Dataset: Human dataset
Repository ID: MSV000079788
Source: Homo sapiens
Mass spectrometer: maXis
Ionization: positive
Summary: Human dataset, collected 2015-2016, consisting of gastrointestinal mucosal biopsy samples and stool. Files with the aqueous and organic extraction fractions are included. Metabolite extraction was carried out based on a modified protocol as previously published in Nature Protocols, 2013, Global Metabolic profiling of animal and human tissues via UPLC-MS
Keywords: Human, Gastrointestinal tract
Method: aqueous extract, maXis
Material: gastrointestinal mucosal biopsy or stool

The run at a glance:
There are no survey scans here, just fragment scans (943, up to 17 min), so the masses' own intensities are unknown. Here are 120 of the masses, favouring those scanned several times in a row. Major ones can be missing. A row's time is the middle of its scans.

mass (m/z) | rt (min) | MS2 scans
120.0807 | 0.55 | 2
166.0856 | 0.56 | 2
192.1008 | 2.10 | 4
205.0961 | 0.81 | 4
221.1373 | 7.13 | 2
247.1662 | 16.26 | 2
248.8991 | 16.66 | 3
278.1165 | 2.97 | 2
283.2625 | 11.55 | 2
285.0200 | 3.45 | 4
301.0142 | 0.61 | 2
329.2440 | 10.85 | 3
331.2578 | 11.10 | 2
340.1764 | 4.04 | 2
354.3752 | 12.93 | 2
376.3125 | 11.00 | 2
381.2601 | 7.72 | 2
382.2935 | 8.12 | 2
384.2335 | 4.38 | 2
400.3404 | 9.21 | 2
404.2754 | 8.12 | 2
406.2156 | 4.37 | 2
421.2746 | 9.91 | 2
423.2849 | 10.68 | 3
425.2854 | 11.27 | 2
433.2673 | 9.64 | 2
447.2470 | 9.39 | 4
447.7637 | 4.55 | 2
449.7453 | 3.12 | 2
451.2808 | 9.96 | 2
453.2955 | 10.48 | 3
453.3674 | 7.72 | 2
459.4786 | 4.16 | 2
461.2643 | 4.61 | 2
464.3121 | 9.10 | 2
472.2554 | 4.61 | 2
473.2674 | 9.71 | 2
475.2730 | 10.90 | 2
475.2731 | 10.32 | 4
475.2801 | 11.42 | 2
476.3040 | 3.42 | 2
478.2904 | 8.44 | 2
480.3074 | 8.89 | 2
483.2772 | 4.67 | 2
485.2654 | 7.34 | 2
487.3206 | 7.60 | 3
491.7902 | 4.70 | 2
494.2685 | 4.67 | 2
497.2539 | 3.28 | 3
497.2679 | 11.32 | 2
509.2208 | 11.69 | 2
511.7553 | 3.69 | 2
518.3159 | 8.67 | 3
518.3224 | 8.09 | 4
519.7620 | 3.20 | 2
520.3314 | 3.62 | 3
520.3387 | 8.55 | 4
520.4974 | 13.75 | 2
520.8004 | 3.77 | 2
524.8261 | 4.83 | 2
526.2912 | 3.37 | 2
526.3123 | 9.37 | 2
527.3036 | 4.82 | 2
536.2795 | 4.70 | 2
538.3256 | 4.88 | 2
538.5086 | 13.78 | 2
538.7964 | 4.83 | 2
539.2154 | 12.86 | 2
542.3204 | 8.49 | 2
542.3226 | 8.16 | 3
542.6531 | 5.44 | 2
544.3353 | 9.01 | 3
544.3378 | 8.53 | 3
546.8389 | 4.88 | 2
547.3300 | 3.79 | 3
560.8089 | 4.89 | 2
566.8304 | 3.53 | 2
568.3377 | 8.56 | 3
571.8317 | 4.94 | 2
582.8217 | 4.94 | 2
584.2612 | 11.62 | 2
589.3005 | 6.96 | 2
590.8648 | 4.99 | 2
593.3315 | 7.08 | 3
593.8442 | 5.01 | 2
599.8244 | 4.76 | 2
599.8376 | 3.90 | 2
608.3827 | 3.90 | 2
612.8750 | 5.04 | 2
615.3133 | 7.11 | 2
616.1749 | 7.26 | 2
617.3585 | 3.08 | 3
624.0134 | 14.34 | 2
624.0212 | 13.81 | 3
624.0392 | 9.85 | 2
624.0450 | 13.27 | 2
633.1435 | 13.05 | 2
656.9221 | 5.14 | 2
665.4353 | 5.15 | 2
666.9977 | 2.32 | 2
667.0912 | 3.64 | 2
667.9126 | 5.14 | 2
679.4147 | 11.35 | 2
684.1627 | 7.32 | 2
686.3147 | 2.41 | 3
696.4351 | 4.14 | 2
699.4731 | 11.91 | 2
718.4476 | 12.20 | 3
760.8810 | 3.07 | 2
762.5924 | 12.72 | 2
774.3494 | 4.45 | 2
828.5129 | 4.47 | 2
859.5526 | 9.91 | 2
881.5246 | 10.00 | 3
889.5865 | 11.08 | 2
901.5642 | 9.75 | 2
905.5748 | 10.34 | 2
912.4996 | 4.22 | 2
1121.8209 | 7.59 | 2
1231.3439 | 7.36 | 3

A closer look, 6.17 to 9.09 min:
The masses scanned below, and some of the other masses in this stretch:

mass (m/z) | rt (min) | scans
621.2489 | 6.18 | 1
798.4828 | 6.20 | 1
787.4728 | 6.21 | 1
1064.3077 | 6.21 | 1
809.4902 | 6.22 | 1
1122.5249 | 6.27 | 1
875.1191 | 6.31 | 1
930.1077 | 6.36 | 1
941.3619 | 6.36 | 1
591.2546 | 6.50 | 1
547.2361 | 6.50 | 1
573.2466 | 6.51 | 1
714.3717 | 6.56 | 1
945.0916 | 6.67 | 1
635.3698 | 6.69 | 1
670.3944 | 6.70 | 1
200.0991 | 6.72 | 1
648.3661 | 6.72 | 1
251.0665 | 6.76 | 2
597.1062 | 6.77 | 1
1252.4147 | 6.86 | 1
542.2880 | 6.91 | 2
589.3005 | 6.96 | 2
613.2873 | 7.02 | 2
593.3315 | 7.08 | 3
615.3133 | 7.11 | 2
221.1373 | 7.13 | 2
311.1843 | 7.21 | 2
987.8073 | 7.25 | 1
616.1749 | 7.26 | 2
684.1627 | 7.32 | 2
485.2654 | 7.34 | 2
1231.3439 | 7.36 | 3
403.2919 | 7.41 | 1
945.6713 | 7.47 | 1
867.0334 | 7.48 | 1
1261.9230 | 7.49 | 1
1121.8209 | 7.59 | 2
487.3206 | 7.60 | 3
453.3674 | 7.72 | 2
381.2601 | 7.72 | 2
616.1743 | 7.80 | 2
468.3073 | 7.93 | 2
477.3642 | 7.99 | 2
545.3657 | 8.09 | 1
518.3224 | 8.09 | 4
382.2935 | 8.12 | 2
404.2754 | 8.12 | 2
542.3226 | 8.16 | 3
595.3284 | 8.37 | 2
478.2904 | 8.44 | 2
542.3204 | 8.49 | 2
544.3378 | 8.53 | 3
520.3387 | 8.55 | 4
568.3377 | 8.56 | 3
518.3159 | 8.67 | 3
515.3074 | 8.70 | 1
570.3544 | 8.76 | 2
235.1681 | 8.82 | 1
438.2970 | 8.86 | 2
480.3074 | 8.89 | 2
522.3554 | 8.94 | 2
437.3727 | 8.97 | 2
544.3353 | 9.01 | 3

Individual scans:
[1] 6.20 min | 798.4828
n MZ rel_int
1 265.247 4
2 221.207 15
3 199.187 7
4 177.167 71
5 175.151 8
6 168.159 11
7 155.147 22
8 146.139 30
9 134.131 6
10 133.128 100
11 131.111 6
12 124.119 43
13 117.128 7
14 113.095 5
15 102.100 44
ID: Low-mass fragments fit 146.139 C5H16N5+, 117.128 C7H17O+. No formula scored well. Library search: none.

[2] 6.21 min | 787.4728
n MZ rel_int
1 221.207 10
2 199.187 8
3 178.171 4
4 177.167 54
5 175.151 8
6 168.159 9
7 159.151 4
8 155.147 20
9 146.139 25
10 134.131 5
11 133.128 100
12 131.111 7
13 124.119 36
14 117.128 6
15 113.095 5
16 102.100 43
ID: Low-mass fragments fit 146.139 C5H16N5+, 117.128 C7H17O+. No formula scored well. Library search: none.

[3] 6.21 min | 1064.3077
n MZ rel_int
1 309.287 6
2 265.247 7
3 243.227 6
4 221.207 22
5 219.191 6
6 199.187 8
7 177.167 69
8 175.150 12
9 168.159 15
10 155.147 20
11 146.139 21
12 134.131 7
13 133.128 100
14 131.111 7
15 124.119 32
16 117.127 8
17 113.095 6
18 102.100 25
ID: Low-mass fragments fit 146.139 C5H16N5+, 117.127 C7H17O+. No formula scored well. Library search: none.

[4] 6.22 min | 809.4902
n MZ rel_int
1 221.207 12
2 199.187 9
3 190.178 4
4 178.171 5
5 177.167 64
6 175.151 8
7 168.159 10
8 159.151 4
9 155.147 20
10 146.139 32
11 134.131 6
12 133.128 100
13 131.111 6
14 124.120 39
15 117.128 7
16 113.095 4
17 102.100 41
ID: Low-mass fragments fit 146.139 C5H16N5+, 117.128 C7H17O+. No formula scored well. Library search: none.

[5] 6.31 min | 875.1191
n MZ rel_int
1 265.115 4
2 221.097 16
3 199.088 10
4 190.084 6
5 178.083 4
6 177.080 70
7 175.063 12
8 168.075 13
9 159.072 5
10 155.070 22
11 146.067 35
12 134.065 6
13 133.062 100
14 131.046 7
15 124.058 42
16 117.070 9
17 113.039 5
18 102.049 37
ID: Low-mass fragments fit 117.070 C9H9+, 113.039 C9H5+. No formula scored well. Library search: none.

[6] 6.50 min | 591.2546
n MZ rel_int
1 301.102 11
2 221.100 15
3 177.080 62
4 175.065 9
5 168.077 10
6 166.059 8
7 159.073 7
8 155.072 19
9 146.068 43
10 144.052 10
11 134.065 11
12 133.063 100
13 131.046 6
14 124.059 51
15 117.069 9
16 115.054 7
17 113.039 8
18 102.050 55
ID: Low-mass fragments fit 117.069 C9H9+, 115.054 C9H7+, 113.039 C9H5+. No formula scored well. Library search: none.

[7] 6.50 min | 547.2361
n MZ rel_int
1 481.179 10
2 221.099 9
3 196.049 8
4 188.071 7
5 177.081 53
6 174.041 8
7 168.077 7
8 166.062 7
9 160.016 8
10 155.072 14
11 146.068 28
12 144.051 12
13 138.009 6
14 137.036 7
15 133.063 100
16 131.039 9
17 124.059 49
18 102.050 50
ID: No formula scored well. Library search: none.

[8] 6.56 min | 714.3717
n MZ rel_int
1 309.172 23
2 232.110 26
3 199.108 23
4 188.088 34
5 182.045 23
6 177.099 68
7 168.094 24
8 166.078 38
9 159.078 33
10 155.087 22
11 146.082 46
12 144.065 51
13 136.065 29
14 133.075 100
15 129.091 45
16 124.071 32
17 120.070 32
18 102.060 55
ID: Low-mass fragments fit 129.091 C7H13O2+. No formula scored well. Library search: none.

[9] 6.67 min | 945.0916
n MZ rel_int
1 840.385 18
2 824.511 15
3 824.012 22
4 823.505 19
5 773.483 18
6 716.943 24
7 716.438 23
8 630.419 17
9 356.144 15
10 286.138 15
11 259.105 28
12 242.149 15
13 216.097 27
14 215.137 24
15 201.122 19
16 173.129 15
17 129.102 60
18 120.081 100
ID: Low-mass fragments fit 120.081 C8H10N+. No formula scored well. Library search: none.

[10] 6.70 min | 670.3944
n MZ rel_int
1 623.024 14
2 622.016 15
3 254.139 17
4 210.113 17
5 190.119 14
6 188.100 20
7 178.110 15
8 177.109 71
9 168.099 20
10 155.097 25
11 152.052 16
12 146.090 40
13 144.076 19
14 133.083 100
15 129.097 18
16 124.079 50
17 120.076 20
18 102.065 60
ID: Low-mass fragments fit 102.065 C3H8N3O+. No formula scored well. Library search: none.

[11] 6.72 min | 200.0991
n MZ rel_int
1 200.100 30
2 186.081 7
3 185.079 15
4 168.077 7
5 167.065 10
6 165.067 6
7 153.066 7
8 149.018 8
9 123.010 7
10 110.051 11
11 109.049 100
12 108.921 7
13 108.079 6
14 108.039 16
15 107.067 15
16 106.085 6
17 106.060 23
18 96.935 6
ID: Low-mass fragments fit 106.085 C4H12NO2+. No formula scored well. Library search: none.

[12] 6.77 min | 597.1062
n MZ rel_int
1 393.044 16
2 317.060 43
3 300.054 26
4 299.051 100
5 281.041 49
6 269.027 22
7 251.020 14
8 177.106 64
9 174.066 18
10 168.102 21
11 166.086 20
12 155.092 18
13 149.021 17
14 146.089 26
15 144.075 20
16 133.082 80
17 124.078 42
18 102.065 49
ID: Low-mass fragments fit 144.075 C5H10N3O2+, 102.065 C3H8N3O+. No formula scored well. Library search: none.

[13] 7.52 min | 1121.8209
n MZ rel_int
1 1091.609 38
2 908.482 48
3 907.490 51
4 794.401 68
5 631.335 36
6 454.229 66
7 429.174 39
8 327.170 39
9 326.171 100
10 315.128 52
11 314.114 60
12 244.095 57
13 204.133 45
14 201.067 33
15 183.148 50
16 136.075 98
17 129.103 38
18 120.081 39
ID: Low-mass fragments fit 129.103 C6H13N2O+, 120.081 C8H10N+. No formula scored well. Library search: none.

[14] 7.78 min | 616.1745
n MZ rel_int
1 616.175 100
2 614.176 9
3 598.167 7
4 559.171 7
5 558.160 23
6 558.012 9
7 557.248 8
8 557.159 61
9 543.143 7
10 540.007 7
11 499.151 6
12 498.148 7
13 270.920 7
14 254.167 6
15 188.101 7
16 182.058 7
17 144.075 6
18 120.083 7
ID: Precursor loses H2O to 598.167. No formula scored well. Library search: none.

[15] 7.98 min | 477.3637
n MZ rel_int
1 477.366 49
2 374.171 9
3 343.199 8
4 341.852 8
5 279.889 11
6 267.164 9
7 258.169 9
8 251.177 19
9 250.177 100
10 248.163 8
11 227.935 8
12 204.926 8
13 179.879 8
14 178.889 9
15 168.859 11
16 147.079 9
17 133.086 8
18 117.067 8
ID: No formula scored well. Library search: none.

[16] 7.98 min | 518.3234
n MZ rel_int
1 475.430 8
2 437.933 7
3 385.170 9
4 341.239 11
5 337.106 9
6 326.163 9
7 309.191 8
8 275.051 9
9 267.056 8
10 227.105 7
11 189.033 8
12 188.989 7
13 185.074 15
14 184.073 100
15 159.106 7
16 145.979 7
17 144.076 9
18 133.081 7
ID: Ion formula probably C26H49NO7P+. Estimated probability 0.80.
Peak assignments: 184.073 C5H15NO4P+

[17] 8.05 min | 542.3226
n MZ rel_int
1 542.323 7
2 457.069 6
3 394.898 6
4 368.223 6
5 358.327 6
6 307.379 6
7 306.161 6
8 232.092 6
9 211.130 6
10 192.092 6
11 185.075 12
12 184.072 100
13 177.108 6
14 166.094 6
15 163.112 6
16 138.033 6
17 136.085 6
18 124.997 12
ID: A weak lead: LPC 20:5, C28H48NO7P, [M+H]+. Estimated probability 0.59.
Peak assignments: 542.323 C28H49NO7P+ (precursor) | 232.092 C6H19NO6P+ | 184.072 C5H15NO4P+ | 163.112 C11H15O+

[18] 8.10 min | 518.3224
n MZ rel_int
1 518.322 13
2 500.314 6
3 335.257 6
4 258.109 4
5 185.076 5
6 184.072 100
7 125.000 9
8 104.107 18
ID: A weak lead: LPC 18:3, C26H48NO7P, [M+H]+. A better scan would help confirm this. Estimated probability 0.57.
Peak assignments: 518.322 C26H49NO7P+ (precursor) | 500.314 C26H47NO6P+ loss of H2O | 335.257 C21H35O3+ | 258.109 C8H21NO6P+ | 184.072 C5H15NO4P+ | 125.000 C2H6O4P+ | 104.107 C5H14NO+

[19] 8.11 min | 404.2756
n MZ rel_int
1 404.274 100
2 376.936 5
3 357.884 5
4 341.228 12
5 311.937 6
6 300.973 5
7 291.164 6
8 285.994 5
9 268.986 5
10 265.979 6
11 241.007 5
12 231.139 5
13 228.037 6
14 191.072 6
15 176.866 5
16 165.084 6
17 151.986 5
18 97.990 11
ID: Ion formula C22H39NNaO4+; adduct and structure open. Another ion of the same compound would help confirm this.

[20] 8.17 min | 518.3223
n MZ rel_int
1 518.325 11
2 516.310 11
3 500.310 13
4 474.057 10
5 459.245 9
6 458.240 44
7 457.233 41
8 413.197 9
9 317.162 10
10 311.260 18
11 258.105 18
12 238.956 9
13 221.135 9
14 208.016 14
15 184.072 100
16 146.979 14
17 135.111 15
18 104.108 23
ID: A weak lead: LPC 18:3, C26H48NO7P, [M+H]+. Estimated probability 0.59.
Peak assignments: 518.325 C26H49NO7P+ (precursor) | 500.310 C26H47NO6P+ loss of H2O | 208.016 C9H7NO3P+ | 184.072 C5H15NO4P+ | 104.108 C5H14NO+

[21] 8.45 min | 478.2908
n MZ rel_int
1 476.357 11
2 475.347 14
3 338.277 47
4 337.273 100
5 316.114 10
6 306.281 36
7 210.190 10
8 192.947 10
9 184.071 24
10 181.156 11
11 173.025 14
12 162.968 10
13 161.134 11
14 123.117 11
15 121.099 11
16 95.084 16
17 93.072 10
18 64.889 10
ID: Ion formula probably C23H45NO7P+. Estimated probability 0.80.
Peak assignments: 337.273 C21H37O3+ | 306.281 C20H36NO+ | 123.117 C9H15+ | 95.084 C7H11+

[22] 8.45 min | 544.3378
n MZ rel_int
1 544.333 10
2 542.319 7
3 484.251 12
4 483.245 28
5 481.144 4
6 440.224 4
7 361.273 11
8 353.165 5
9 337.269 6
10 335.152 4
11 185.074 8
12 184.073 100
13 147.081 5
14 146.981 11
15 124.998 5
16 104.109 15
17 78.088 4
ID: A weak lead: LPC 20:4, C28H50NO7P, [M+H]+. Estimated probability 0.54.
Peak assignments: 544.333 C28H51NO7P+ (precursor) | 361.273 C23H37O3+ | 184.073 C5H15NO4P+ | 147.081 C10H11O+ | 124.998 C2H6O4P+

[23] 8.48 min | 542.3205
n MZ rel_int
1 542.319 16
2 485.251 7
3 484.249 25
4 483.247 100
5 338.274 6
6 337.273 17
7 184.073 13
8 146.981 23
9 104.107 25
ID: Likely formula C26H50NO7P ([M+Na]+, ion C26H50NNaO7P+). Estimated probability 0.97.
Peak assignments: 542.319 C26H50NNaO7P+ (precursor) | 483.247 C23H41NaO7P+ loss of C3H9N | 146.981 C2H5NaO4P+ | 104.107 C5H14NO+

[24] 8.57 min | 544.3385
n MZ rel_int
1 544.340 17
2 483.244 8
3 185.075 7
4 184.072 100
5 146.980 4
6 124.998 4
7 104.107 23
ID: Likely the lipid LPC 20:4 (C28H50NO7P, [M+H]+). Estimated probability 0.86.
Peak assignments: 544.340 C28H51NO7P+ (precursor) | 184.072 C5H15NO4P+ | 124.998 C2H6O4P+ | 104.107 C5H14NO+

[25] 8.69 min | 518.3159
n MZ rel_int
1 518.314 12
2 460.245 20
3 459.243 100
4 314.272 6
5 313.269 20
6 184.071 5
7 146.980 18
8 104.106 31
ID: Ion formula C24H50NNaO7P+; adduct and structure open.

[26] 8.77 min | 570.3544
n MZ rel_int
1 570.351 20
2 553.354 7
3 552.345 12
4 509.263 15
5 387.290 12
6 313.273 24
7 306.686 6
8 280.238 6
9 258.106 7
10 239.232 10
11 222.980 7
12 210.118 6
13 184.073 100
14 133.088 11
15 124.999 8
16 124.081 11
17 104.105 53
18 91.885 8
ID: A weak lead: LPC 22:5, C30H52NO7P, [M+H]+. Estimated probability 0.51.
Peak assignments: 570.351 C30H53NO7P+ (precursor) | 552.345 C30H51NO6P+ loss of H2O | 387.290 C25H39O3+ | 313.273 C19H37O3+ | 184.073 C5H15NO4P+ | 124.999 C2H6O4P+

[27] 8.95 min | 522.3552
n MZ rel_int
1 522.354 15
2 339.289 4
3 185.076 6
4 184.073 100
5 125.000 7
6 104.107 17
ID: lysophosphatidylcholine; LPC 18:1; C26H52NO7P; [M+H]+.
Peak assignments: 522.354 C26H53NO7P+ (precursor) | 339.289 C21H39O3+ | 184.073 C5H15NO4P+ | 125.000 C2H6O4P+ | 104.107 C5H14NO+

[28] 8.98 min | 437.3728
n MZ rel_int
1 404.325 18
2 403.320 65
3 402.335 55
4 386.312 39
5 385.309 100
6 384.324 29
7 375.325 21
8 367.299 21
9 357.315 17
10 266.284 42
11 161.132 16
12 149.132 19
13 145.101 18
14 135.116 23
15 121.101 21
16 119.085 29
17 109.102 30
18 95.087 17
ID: Precursor loses H2O + NH3 to 402.335. Candidate ion formulas, none certain: C26H49N2O3+ 0.78. If right, neutral C26H48N2O3, [M+H]+. Under C26H49N2O3+: assigned ions: 402.335 C26H44NO2+, 384.324 C26H42NO+, 375.325 C25H43O2+, 357.315 C25H41O+, 266.284 C18H36N+, 161.132 C12H17+, 149.132 C11H17+, 145.101 C11H13+, 135.116 C10H15+, 121.101 C9H13+, 119.085 C9H11+, 109.102 C8H13+, 95.087 C7H11+. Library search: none.

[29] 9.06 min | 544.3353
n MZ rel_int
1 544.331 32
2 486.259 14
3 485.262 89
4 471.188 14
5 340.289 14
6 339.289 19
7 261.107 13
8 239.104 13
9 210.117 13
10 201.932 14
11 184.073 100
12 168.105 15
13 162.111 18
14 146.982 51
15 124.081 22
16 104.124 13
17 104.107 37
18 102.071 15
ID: Comes out with scan 27, and together they fit one molecule, C26H52NO7P, as [M+H]+ there and [M+Na]+ here. The ion is then C26H52NNaO7P+.
Peak assignments: 544.331 C26H52NNaO7P+ (precursor) | 486.259 C22H42NNaO7P+ loss of C4H10 | 485.262 C23H43NaO7P+ loss of C3H9N | 339.289 C21H39O3+ | 162.111 C7H16NO3+ | 146.982 C2H5NaO4P+ | 104.107 C5H14NO+

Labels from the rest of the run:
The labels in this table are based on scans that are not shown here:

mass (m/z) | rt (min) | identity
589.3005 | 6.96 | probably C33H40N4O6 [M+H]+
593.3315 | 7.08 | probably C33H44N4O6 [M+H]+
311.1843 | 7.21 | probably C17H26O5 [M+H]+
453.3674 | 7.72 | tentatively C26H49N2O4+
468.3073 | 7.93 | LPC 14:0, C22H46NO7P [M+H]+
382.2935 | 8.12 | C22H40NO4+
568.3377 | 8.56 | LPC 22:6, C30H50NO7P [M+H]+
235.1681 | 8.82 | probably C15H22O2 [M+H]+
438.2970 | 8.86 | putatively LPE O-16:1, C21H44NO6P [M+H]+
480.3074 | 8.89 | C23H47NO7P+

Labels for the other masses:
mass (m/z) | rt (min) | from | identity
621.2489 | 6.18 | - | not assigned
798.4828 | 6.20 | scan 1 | not assigned
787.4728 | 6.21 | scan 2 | not assigned
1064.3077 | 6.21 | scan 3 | not assigned
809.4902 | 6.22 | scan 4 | not assigned
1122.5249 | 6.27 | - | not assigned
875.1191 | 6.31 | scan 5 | not assigned
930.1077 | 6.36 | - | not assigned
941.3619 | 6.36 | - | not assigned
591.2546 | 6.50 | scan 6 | not assigned
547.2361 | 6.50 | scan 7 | not assigned
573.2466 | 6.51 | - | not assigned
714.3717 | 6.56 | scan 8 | not assigned
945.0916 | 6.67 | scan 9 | not assigned
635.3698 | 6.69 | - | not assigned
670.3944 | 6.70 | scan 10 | not assigned
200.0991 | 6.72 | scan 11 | not assigned
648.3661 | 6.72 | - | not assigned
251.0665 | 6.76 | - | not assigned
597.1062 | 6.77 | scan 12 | not assigned
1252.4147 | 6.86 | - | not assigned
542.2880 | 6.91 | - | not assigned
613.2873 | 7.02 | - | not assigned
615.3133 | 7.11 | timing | probably [M+Na]+ of the molecule that gives 593.3315 (C33H44N4O6)
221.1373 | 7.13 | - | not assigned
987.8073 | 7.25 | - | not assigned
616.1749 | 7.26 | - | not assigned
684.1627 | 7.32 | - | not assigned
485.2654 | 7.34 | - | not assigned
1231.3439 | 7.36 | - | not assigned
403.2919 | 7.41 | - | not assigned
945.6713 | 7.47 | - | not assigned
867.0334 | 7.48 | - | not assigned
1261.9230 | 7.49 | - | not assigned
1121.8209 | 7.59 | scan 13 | not assigned
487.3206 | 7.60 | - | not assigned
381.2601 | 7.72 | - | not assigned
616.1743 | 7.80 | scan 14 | not assigned
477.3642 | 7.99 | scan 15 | not assigned
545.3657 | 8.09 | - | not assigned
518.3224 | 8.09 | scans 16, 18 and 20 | tentatively LPC 18:3, C26H48NO7P [M+H]+
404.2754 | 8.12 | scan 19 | probably C22H39NNaO4+
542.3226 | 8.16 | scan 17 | tentatively LPC 20:5, C28H48NO7P [M+H]+
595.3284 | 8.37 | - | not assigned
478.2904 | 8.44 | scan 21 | tentatively C23H45NO7P+
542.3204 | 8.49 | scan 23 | probably C26H50NO7P [M+Na]+
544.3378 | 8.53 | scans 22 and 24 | likely LPC 20:4, C28H50NO7P [M+H]+
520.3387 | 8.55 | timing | probably [M+H]+ of the molecule that gives 542.3204 (C26H50NO7P)
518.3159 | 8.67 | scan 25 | probably C24H50NNaO7P+
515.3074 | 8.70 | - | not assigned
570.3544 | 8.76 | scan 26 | tentatively LPC 22:5, C30H52NO7P [M+H]+
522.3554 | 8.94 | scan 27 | LPC 18:1, C26H52NO7P [M+H]+
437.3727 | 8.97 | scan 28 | not assigned
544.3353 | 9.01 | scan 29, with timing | probably [M+Na]+ of the molecule that gives 522.3554 (LPC 18:1)

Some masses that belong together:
- At 7.08 min, 2 masses probably come from one molecule, C33H44N4O6: 593.3315 [M+H]+ and 615.3133 [M+Na]+.
- At 8.49 min, 2 masses probably come from one molecule, C26H50NO7P: 542.3204 [M+Na]+ and 520.3387 [M+H]+.
- At 8.94 min, 2 masses probably come from one molecule, LPC 18:1 (C26H52NO7P): 522.3554 [M+H]+ and 544.3353 [M+Na]+.